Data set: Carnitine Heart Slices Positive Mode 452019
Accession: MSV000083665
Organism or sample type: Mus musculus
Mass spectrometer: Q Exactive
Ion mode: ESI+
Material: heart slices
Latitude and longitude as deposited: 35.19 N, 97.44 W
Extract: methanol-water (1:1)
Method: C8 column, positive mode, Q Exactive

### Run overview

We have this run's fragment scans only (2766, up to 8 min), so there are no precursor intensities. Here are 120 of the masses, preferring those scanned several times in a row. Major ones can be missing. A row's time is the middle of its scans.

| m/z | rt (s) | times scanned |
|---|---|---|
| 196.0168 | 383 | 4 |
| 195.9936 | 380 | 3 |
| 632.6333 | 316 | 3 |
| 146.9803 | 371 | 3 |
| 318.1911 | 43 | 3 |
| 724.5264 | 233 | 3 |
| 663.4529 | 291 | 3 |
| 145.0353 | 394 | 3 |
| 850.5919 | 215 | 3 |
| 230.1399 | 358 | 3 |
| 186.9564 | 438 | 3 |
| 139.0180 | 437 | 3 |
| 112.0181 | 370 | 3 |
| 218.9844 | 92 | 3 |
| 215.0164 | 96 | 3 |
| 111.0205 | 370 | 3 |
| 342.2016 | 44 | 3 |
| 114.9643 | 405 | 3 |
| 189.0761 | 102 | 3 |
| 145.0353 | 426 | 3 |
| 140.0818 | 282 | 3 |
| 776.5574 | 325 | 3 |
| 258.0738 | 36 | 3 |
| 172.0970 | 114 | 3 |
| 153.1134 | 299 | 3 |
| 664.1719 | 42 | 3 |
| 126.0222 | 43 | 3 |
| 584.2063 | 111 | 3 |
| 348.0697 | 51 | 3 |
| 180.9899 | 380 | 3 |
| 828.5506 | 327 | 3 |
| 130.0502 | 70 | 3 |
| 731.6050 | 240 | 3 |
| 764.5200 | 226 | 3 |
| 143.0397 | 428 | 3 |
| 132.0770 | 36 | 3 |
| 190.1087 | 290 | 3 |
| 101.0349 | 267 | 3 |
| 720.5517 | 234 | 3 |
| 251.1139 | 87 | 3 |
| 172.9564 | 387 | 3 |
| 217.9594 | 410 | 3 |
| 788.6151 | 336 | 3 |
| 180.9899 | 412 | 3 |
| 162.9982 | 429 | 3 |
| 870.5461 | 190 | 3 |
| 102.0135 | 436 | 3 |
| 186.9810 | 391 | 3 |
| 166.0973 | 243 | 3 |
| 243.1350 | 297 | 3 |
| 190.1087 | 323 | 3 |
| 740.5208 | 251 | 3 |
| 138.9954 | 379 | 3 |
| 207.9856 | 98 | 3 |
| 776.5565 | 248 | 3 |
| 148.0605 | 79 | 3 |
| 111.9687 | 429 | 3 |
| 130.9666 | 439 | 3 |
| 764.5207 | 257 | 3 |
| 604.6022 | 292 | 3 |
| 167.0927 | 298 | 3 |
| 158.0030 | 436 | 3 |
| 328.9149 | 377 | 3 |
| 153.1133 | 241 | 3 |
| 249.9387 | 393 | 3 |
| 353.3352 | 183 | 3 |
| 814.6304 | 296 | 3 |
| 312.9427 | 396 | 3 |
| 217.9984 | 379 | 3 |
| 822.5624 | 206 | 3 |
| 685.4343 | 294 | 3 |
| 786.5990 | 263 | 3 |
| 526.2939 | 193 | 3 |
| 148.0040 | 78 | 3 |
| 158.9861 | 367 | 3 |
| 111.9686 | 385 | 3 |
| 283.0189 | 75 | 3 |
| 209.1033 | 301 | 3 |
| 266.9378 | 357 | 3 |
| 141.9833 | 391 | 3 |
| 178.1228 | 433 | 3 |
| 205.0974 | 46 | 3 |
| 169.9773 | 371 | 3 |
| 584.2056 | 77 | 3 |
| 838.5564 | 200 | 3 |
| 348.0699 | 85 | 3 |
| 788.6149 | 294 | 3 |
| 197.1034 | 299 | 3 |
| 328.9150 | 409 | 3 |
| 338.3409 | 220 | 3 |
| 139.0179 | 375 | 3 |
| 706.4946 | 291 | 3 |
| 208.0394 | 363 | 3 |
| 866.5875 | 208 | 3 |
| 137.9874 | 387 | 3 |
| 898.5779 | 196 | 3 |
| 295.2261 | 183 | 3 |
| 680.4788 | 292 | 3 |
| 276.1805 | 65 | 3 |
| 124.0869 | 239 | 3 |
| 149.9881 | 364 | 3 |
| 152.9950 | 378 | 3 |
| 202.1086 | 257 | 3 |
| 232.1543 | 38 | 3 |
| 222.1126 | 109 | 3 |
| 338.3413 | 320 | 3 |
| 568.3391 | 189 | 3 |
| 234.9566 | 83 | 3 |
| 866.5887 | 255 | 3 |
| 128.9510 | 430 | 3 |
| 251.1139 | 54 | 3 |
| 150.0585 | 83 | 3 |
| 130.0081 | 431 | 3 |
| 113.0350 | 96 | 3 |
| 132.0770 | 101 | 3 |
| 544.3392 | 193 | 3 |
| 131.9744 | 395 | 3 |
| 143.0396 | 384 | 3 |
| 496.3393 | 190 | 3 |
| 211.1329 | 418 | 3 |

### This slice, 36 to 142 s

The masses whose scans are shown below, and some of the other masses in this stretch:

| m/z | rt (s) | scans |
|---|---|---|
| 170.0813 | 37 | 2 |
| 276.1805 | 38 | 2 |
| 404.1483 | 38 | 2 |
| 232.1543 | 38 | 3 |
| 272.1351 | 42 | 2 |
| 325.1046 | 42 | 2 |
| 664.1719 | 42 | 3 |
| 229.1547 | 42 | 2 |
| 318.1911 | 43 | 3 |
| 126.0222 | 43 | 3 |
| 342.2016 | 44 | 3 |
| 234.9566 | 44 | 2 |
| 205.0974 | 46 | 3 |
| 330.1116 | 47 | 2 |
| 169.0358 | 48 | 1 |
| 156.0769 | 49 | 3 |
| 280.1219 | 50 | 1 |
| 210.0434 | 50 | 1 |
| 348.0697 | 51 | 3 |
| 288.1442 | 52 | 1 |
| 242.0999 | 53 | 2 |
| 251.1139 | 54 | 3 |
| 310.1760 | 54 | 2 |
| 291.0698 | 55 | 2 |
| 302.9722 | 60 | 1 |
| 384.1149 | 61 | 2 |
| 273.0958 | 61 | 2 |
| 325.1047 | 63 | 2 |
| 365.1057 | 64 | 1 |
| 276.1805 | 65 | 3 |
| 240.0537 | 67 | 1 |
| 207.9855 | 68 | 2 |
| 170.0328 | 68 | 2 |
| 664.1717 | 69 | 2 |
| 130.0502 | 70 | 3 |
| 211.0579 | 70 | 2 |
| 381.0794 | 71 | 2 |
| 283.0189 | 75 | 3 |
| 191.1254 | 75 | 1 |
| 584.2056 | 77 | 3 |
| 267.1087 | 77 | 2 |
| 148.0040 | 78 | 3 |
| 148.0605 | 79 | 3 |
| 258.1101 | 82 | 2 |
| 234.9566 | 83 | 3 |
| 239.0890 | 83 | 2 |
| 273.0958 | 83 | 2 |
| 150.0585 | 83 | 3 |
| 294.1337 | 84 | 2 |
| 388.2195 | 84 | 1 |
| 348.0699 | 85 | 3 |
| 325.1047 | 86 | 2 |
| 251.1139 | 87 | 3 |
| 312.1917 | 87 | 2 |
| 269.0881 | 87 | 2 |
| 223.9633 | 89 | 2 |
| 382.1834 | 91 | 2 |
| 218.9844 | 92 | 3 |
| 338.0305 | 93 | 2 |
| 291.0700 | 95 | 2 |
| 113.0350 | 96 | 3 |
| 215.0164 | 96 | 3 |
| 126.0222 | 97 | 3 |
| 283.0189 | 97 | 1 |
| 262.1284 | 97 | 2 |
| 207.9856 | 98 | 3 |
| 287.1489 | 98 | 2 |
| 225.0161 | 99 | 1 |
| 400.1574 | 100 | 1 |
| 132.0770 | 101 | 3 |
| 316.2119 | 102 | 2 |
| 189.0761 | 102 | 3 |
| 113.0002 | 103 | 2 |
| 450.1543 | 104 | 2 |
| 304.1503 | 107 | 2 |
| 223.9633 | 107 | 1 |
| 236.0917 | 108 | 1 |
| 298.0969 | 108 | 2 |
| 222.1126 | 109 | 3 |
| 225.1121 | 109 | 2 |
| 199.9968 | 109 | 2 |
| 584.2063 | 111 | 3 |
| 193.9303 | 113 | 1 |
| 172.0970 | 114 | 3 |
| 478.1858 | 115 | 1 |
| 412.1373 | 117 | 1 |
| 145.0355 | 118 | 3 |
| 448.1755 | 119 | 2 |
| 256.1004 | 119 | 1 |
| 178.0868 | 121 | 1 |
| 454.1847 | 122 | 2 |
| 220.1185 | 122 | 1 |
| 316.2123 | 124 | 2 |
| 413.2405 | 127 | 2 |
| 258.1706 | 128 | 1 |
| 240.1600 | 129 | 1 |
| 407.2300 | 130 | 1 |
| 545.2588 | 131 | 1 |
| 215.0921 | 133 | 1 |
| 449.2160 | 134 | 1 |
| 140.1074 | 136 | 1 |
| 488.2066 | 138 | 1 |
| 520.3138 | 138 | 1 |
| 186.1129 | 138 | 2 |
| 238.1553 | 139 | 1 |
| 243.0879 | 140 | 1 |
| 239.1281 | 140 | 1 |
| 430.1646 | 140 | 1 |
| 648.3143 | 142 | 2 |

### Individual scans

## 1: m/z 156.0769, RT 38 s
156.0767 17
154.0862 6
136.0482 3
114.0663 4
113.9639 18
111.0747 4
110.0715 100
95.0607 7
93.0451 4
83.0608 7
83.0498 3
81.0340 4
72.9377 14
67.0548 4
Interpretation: Likely histidine, NC(Cc1c[nH]cn1)C(=O)O (C6H9N3O2, [M+H]+). Class: Carboxylic acids and derivatives.
Peak formulas, by exact mass:
- m/z 67.0548 C5H7+ (loss of CH3N3O2)
- m/z 81.0340 C5H5O+ (loss of CH5N3O)
- m/z 83.0608 C4H7N2+ (piece *Cc1c[nH]cn1)
- m/z 93.0451 C5H5N2+ (loss of CH5NO2)
- m/z 95.0607 C5H7N2+ (loss of CH3NO2)
- m/z 110.0715 C5H8N3+ histidine immonium
- m/z 114.0663 C4H8N3O+ (loss of C2H2O)
- m/z 156.0767 C6H10N3O2+ precursor
Ranked candidates for C6H9N3O2 [M+H]+:
- histidine, NC(Cc1c[nH]cn1)C(=O)O, p=0.87
- other, p=0.13

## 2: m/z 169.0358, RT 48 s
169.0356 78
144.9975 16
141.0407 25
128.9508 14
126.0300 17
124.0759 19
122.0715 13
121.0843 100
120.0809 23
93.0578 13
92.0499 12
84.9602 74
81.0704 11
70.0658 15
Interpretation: Ion formula C5H5N4O3+; adduct and structure open. Much of the strong signal is not assigned to this ion.

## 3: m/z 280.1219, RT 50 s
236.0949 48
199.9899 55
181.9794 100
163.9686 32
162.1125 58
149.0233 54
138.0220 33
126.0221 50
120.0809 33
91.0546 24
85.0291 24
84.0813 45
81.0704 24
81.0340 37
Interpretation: Small ions: 120.0809 C8H10N+, 91.0546 C7H7+, 85.0291 C4H5O2+, 84.0813 C5H10N+, 81.0704 C6H9+, 81.0340 C5H5O+.

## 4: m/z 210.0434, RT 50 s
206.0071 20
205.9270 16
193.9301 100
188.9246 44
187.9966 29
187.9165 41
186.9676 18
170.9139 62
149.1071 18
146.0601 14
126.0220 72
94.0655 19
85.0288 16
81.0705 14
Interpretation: Small ions: 94.0655 C6H8N+, 85.0288 C4H5O2+, 81.0705 C6H9+.

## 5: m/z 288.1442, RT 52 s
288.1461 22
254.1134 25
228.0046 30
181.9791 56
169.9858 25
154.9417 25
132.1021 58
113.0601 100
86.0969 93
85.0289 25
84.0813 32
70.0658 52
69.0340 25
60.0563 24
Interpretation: Best ion formula, uncertain: C13H22NO6+. The call may need more than this one scan.
Peak formulas, by exact mass:
- m/z 69.0340 C4H5O+
- m/z 85.0289 C4H5O2+
- m/z 113.0601 C6H9O2+
- m/z 288.1461 C13H22NO6+ precursor

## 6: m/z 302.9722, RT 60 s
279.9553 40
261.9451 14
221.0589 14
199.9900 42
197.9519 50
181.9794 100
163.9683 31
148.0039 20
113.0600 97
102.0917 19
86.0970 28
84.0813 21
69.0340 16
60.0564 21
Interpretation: Small ions: 102.0917 C5H12NO+, 86.0970 C5H12N+, 84.0813 C5H10N+, 69.0340 C4H5O+.

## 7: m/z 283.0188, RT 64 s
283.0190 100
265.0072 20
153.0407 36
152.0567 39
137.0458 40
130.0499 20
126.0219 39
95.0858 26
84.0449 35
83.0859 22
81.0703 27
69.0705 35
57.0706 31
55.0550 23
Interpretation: Small ions: 81.0703 C6H9+, 69.0705 C5H9+, 57.0706 C4H9+, 55.0550 C4H7+.

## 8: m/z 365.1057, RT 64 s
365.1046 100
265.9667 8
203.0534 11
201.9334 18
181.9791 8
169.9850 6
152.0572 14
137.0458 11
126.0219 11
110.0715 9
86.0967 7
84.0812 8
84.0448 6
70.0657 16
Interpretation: Neutral losses: C6H10O5 to 203.0534. Small ions: 110.0715 C5H8N3+, 86.0967 C5H12N+, 84.0812 C5H10N+, 84.0448 C4H6NO+, 70.0657 C4H8N+.

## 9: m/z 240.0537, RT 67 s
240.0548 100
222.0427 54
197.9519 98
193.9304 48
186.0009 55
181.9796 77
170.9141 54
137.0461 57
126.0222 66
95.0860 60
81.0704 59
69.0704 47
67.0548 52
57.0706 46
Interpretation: Small ions: 95.0860 C7H11+, 81.0704 C6H9+, 69.0704 C5H9+, 67.0548 C5H7+, 57.0706 C4H9+.

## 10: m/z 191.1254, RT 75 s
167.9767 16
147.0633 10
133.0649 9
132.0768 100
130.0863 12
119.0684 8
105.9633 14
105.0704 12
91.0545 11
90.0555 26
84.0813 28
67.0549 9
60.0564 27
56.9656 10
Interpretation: Small ions: 84.0813 C5H10N+.

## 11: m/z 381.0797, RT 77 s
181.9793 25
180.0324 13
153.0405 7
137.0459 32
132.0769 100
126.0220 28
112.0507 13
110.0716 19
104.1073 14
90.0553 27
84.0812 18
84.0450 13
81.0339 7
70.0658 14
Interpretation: Small ions: 112.0507 C4H6N3O+, 110.0716 C5H8N3+, 104.1073 C5H14NO+, 90.0553 C3H8NO2+, 84.0812 C5H10N+, 84.0450 C4H6NO+, 81.0339 C5H5O+, 70.0658 C4H8N+.

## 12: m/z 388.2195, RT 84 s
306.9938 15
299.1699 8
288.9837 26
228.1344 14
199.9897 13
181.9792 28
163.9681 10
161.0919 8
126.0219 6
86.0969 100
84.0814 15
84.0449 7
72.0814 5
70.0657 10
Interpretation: Small ions: 161.0919 C6H13N2O3+, 86.0969 C5H12N+, 84.0814 C5H10N+, 84.0449 C4H6NO+, 72.0814 C4H10N+, 70.0657 C4H8N+.

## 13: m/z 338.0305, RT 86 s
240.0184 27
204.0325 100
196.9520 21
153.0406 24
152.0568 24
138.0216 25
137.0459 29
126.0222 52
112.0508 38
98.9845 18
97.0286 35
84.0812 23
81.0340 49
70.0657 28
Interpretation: Best ion formula, uncertain: C7H17NO10PS+.
Peak formulas, by exact mass:
- m/z 70.0657 C4H8N+
- m/z 81.0340 C5H5O+
- m/z 84.0812 C5H10N+
- m/z 97.0286 C5H5O2+
- m/z 98.9845 H4O4P+
- m/z 126.0222 C2H8NO3S+
- m/z 138.0216 C3H8NO3S+
- m/z 152.0568 C4H10NO5+
- m/z 153.0406 C4H9O6+
- m/z 196.9520 H6O8PS+
- m/z 240.0184 C6H10NO7S+
Ranked candidates for C7H16NO10PS [M+H]+:
- O=C(CNCCS(=O)(=O)O)C(O)C(O)COP(=O)(O)O (in silico), p=0.15
- other, p=0.85

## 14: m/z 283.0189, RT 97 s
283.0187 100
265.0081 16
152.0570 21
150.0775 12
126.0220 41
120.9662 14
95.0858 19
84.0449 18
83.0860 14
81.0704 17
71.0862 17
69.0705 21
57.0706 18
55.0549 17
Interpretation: Neutral losses: C6H10O5 to 120.9662. Small ions: 81.0704 C6H9+, 71.0862 C5H11+, 69.0705 C5H9+, 57.0706 C4H9+, 55.0549 C4H7+.

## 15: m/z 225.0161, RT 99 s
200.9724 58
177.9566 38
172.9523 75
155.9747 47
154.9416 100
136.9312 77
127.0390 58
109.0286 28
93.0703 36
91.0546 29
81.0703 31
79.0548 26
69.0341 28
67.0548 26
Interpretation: Best ion formula, uncertain: C6H10O7P+. The call may need more than this one scan. Much of the strong signal is not assigned to this ion.

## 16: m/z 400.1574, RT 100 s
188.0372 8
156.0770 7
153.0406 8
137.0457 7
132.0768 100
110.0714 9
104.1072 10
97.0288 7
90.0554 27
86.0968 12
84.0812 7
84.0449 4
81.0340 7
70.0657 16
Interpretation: Small ions: 156.0770 C6H10N3O2+, 110.0714 C5H8N3+, 104.1072 C5H14NO+, 97.0288 C5H5O2+, 90.0554 C3H8NO2+, 86.0968 C5H12N+, 84.0812 C5H10N+, 81.0340 C5H5O+, 70.0657 C4H8N+.

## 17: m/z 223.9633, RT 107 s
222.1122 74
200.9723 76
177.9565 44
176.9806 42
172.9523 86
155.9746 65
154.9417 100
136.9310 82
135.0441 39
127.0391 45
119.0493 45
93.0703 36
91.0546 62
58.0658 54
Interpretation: No confident match or formula.

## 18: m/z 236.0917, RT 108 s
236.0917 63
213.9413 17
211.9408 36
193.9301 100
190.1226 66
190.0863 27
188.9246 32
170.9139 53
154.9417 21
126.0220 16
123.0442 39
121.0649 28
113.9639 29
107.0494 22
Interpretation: Neutral losses: CH2O2 to 190.0863, C5H7NO3 to 107.0494. Small ions: 107.0494 C7H7O+.

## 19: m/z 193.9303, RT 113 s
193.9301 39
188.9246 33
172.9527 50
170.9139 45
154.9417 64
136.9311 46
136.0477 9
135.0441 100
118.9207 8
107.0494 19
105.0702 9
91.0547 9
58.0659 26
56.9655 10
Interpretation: No confident match or formula.

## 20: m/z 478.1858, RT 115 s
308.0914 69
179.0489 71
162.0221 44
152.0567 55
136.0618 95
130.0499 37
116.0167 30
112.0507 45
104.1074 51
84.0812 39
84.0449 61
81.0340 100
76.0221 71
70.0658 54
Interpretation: Small ions: 130.0499 C5H8NO3+, 112.0507 C4H6N3O+, 104.1074 C5H14NO+, 84.0812 C5H10N+, 84.0449 C4H6NO+, 81.0340 C5H5O+, 70.0658 C4H8N+.

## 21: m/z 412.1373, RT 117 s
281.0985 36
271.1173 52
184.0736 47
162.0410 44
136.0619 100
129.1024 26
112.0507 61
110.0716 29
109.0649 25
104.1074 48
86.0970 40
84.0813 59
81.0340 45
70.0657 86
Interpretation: Small ions: 112.0507 C4H6N3O+, 110.0716 C5H8N3+, 104.1074 C5H14NO+, 86.0970 C5H12N+, 84.0813 C5H10N+, 81.0340 C5H5O+, 70.0657 C4H8N+.

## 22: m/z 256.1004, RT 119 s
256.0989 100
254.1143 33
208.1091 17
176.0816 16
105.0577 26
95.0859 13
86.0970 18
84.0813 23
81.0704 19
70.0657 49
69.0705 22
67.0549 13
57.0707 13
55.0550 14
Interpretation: Small ions: 95.0859 C7H11+, 86.0970 C5H12N+, 84.0813 C5H10N+, 81.0704 C6H9+, 70.0657 C4H8N+, 69.0705 C5H9+, 67.0549 C5H7+, 57.0707 C4H9+, 55.0550 C4H7+.

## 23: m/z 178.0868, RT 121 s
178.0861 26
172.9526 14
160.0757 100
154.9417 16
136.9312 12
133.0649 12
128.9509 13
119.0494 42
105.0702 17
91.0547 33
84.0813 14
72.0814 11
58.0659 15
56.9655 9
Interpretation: Likely formula C10H11NO2 ([M+H]+, ion C10H12NO2+).
Peak formulas, by exact mass:
- m/z 58.0659 C3H8N+
- m/z 91.0547 C7H7+ (loss of C3H5NO2)
- m/z 105.0702 C8H9+ (loss of C2H3NO2)
- m/z 119.0494 C8H7O+ (loss of C2H5NO)
- m/z 133.0649 C9H9O+ (loss of CH3NO)
- m/z 160.0757 C10H10NO+ (loss of H2O)
- m/z 178.0861 C10H12NO2+ precursor

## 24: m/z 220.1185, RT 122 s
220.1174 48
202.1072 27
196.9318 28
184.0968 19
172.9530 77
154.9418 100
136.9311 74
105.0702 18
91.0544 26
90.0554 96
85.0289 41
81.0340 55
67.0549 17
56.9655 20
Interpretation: Ion formula C9H18NO5+; adduct and structure open.
Peak formulas, by exact mass:
- m/z 67.0549 C5H7+
- m/z 81.0340 C5H5O+
- m/z 85.0289 C4H5O2+
- m/z 90.0554 C3H8NO2+
- m/z 91.0544 C7H7+
- m/z 105.0702 C8H9+
- m/z 184.0968 C9H14NO3+ (loss of 2 H2O)
- m/z 202.1072 C9H16NO4+ (loss of H2O)
- m/z 220.1174 C9H18NO5+ precursor

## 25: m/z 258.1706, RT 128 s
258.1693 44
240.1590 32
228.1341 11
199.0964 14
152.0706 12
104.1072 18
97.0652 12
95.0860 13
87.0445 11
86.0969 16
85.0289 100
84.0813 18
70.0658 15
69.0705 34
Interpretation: acylcarnitine; CAR 6:1; C13H23NO4; [M+H]+. Double-bond position and branching are not determined.
Peak formulas, by exact mass:
- m/z 69.0705 C5H9+
- m/z 70.0658 C4H8N+
- m/z 84.0813 C5H10N+
- m/z 85.0289 C4H5O2+
- m/z 86.0969 C5H12N+
- m/z 87.0445 C4H7O2+
- m/z 95.0860 C7H11+
- m/z 97.0652 C6H9O+
- m/z 104.1072 C5H14NO+
- m/z 199.0964 C10H15O4+ (loss of C3H9N)
- m/z 240.1590 C13H22NO3+ (loss of H2O)
- m/z 258.1693 C13H24NO4+ precursor

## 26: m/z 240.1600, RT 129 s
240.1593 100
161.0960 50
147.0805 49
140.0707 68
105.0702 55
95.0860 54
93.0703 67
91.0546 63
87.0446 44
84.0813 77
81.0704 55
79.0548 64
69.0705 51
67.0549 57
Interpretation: Appears at about the same time as scan 25, and the two masses fit one molecule, C13H23NO4, as [M+H]+ there and [M+H-H2O]+ here. The ion is then C13H22NO3+.
Peak formulas, by exact mass:
- m/z 67.0549 C5H7+
- m/z 69.0705 C5H9+
- m/z 79.0548 C6H7+
- m/z 81.0704 C6H9+
- m/z 84.0813 C5H10N+
- m/z 87.0446 C4H7O2+
- m/z 91.0546 C7H7+
- m/z 93.0703 C7H9+
- m/z 95.0860 C7H11+
- m/z 105.0702 C8H9+
- m/z 140.0707 C7H10NO2+
- m/z 147.0805 C10H11O+
- m/z 161.0960 C11H13O+
- m/z 240.1593 C13H22NO3+ precursor

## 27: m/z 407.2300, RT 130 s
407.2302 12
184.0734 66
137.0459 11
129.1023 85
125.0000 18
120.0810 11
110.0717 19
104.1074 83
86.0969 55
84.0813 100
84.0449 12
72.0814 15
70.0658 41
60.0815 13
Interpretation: Small ions: 120.0810 C8H10N+, 110.0717 C5H8N3+, 104.1074 C5H14NO+, 86.0969 C5H12N+, 84.0813 C5H10N+, 84.0449 C4H6NO+, 72.0814 C4H10N+, 70.0658 C4H8N+, 60.0815 C3H10N+.

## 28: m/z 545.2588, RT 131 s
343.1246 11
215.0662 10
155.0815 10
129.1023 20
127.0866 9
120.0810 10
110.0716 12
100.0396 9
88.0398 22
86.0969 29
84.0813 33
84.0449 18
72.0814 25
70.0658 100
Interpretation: Small ions: 120.0810 C8H10N+, 110.0716 C5H8N3+, 100.0396 C4H6NO2+, 88.0398 C3H6NO2+, 86.0969 C5H12N+, 84.0813 C5H10N+, 84.0449 C4H6NO+, 72.0814 C4H10N+, 70.0658 C4H8N+.

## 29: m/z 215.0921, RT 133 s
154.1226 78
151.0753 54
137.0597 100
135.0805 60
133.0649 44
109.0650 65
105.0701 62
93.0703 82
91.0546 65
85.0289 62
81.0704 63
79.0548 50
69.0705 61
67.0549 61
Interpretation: Small ions: 105.0701 C8H9+, 93.0703 C7H9+, 91.0546 C7H7+, 85.0289 C4H5O2+, 81.0704 C6H9+, 79.0548 C6H7+, 69.0705 C5H9+, 67.0549 C5H7+.

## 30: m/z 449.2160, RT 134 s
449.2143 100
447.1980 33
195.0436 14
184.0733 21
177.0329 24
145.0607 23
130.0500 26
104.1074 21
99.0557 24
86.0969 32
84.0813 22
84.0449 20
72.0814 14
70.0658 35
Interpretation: Small ions: 145.0607 C5H9N2O3+, 130.0500 C5H8NO3+, 104.1074 C5H14NO+, 99.0557 C4H7N2O+, 86.0969 C5H12N+, 84.0813 C5H10N+, 84.0449 C4H6NO+, 72.0814 C4H10N+, 70.0658 C4H8N+.

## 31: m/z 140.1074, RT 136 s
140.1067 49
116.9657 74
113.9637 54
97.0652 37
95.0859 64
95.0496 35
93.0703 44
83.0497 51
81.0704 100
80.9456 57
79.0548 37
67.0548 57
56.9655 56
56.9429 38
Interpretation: Best ion formula, uncertain: C8H14NO+.
Peak formulas, by exact mass:
- m/z 67.0548 C5H7+ (loss of C3H7NO)
- m/z 79.0548 C6H7+ (loss of C2H7NO)
- m/z 81.0704 C6H9+ (loss of C2H5NO)
- m/z 83.0497 C5H7O+ (loss of C3H7N)
- m/z 93.0703 C7H9+ (loss of CH5NO)
- m/z 95.0496 C6H7O+ (loss of C2H7N)
- m/z 95.0859 C7H11+ (loss of CH3NO)
- m/z 97.0652 C6H9O+ (loss of C2H5N)
- m/z 140.1067 C8H14NO+ precursor

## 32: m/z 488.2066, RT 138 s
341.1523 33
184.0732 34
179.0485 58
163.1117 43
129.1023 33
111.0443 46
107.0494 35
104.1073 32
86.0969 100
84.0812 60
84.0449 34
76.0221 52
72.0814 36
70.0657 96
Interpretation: Small ions: 107.0494 C7H7O+, 104.1073 C5H14NO+, 86.0969 C5H12N+, 84.0812 C5H10N+, 84.0449 C4H6NO+, 72.0814 C4H10N+, 70.0657 C4H8N+.

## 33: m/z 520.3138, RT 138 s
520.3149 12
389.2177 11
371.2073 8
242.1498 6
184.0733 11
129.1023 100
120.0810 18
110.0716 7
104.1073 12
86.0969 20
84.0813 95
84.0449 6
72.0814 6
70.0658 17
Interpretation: Small ions: 120.0810 C8H10N+, 110.0716 C5H8N3+, 104.1073 C5H14NO+, 86.0969 C5H12N+, 84.0813 C5H10N+, 84.0449 C4H6NO+, 72.0814 C4H10N+, 70.0658 C4H8N+.

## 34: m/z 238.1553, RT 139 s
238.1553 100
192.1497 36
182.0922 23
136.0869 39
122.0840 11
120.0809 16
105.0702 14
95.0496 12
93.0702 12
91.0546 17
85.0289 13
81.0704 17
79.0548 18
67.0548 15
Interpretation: Neutral losses: CH2O2 to 192.1497. Small ions: 136.0869 C7H10N3+, 120.0809 C8H10N+, 105.0702 C8H9+, 95.0496 C6H7O+, 93.0702 C7H9+, 91.0546 C7H7+, 85.0289 C4H5O2+, 81.0704 C6H9+, 79.0548 C6H7+, 67.0548 C5H7+. Ranked ion formulas (unconfirmed): C12H20N3O2+, score 0.49.

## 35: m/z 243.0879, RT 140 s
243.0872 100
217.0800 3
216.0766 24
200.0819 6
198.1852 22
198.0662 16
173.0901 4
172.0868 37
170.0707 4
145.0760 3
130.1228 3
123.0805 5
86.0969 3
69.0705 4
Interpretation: Likely lumichrome, Cc1cc2nc3[nH]c(=O)[nH]c(=O)c3nc2cc1C (C12H10N4O2, [M+H]+). Class: Pteridines and derivatives.
Peak formulas, by exact mass:
- m/z 145.0760 C9H9N2+ (loss of C3H2N2O2)
- m/z 172.0868 C10H10N3+ (loss of C2HNO2)
- m/z 198.0662 C11H8N3O+ (loss of CH3NO)
- m/z 200.0819 C11H10N3O+ (loss of HNCO)
- m/z 216.0766 C11H10N3O2+ (loss of HCN)
- m/z 243.0872 C12H11N4O2+ precursor
Ranked candidates for C12H10N4O2 [M+H]+:
- lumichrome, Cc1cc2nc3[nH]c(=O)[nH]c(=O)c3nc2cc1C, p=0.89
- 6,9-dimethyl-1H-benzo[g]pteridine-2,4-dione, Cc1ccc(C)c2nc3c(=O)[nH]c(=O)[nH]c3nc12, p=0.04
- other, p=0.07

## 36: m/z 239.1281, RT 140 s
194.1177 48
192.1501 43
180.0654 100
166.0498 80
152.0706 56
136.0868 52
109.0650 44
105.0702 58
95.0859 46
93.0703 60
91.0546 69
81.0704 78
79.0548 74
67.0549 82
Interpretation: Neutral losses: C6H10O4 to 93.0703. Small ions: 136.0868 C7H10N3+, 109.0650 C7H9O+, 105.0702 C8H9+, 95.0859 C7H11+, 93.0703 C7H9+, 91.0546 C7H7+, 81.0704 C6H9+, 79.0548 C6H7+, 67.0549 C5H7+.

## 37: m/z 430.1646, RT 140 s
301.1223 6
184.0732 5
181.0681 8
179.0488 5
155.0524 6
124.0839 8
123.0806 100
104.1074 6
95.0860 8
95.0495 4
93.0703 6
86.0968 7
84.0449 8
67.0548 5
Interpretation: Small ions: 104.1074 C5H14NO+, 95.0860 C7H11+, 93.0703 C7H9+, 86.0968 C5H12N+, 84.0449 C4H6NO+, 67.0548 C5H7+. Ranked ion formulas (unconfirmed): C18H28N3O7S+, score 0.14. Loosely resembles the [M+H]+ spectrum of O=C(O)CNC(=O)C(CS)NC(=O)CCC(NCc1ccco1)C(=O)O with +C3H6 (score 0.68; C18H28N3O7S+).

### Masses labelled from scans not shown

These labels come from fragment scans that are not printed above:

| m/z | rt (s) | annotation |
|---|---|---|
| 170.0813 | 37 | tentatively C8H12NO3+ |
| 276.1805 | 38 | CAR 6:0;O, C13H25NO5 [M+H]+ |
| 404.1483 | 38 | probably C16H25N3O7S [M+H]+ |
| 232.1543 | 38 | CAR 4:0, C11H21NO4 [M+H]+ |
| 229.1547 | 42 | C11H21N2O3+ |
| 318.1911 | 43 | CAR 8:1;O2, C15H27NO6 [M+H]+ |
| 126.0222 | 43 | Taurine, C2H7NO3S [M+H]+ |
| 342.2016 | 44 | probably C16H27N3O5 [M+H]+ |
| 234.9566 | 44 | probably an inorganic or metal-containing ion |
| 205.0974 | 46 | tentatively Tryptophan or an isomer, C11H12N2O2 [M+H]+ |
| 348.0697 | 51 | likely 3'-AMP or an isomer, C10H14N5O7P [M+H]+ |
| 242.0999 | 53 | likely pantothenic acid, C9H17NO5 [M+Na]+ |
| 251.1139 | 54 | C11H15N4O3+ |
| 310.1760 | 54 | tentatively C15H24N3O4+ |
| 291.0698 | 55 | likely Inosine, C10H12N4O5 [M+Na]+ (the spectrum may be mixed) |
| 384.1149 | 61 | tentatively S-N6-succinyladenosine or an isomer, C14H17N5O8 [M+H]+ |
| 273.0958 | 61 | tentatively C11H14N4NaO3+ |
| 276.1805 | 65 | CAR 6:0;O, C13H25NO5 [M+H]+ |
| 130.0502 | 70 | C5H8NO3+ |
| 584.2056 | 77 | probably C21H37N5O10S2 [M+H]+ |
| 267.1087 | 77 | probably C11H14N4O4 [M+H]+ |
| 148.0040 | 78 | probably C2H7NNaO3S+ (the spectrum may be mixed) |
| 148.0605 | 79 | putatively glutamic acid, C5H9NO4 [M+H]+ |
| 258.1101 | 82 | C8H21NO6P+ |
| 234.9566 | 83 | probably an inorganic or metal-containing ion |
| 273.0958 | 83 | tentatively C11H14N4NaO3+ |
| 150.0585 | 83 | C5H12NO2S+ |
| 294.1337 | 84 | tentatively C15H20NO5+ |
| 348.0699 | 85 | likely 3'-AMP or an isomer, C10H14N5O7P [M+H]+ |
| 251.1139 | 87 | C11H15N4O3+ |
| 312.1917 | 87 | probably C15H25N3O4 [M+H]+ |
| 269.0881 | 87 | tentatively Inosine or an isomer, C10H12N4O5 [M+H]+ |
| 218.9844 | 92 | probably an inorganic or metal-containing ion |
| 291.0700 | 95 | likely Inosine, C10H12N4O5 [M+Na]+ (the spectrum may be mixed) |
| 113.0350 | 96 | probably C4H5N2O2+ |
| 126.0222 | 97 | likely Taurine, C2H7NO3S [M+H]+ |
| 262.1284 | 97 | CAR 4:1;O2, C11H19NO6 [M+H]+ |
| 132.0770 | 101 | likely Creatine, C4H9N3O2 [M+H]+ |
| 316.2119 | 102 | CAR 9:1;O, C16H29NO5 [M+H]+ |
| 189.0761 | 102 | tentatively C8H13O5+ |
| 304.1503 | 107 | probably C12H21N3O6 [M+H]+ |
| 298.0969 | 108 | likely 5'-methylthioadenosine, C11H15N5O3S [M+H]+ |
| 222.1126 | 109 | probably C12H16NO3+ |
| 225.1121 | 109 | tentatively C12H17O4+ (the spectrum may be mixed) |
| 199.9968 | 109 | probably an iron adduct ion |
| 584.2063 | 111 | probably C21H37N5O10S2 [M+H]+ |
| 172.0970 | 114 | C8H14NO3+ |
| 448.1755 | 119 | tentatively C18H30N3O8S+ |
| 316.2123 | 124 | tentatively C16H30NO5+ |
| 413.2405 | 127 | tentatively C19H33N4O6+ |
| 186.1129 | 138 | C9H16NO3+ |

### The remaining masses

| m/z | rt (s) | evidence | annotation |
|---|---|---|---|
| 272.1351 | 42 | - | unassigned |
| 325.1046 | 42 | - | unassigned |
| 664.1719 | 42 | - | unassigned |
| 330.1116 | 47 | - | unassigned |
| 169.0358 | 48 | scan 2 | probably C5H5N4O3+ (the spectrum may be mixed) |
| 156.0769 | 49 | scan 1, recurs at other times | likely histidine, C6H9N3O2 [M+H]+ (perhaps background, or a peak's tail) |
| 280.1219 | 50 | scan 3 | unassigned |
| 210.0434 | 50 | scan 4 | unassigned |
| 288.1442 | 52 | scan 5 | tentatively C13H22NO6+ |
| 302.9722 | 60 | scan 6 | unassigned |
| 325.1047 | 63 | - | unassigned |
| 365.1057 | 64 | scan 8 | unassigned |
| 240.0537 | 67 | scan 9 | unassigned |
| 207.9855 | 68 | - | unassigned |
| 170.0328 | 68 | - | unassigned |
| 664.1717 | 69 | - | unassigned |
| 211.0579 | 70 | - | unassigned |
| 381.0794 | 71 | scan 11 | unassigned |
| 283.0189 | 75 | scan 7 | unassigned |
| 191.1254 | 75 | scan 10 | unassigned |
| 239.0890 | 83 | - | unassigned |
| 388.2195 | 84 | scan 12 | unassigned |
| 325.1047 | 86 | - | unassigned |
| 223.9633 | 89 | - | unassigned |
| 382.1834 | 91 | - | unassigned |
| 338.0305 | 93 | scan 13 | tentatively C7H17NO10PS+ |
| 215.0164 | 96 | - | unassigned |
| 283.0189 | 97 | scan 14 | unassigned |
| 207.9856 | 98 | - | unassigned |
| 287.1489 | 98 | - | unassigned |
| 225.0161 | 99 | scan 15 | tentatively C6H10O7P+ (the spectrum may be mixed) |
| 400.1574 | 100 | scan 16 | unassigned |
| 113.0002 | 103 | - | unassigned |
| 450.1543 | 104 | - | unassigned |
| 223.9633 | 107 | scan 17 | unassigned |
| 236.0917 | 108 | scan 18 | unassigned |
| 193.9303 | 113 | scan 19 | unassigned |
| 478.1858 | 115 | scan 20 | unassigned |
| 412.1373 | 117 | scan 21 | unassigned |
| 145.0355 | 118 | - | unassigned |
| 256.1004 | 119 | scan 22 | unassigned |
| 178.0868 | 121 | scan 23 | probably C10H11NO2 [M+H]+ |
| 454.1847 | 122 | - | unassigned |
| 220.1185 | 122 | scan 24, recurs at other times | C9H18NO5+ (perhaps background, or a peak's tail) |
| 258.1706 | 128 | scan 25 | CAR 6:1, C13H23NO4 [M+H]+ |
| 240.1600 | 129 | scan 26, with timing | probably [M+H-H2O]+ of the molecule that gives 258.1706 (CAR 6:1) |
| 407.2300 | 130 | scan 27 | unassigned |
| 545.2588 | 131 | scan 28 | unassigned |
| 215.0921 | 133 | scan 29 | unassigned |
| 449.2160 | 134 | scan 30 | unassigned |
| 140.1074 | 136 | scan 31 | tentatively C8H14NO+ |
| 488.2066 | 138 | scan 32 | unassigned |
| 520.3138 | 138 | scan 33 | unassigned |
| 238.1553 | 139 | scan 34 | unassigned |
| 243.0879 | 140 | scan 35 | likely lumichrome, C12H10N4O2 [M+H]+ |
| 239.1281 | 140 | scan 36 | unassigned |
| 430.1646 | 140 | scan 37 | unassigned |
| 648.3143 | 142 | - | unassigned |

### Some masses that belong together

- At 128 s, 2 masses probably come from one molecule, CAR 6:1 (C13H23NO4): 258.1706 [M+H]+ and 240.1600 [M+H-H2O]+.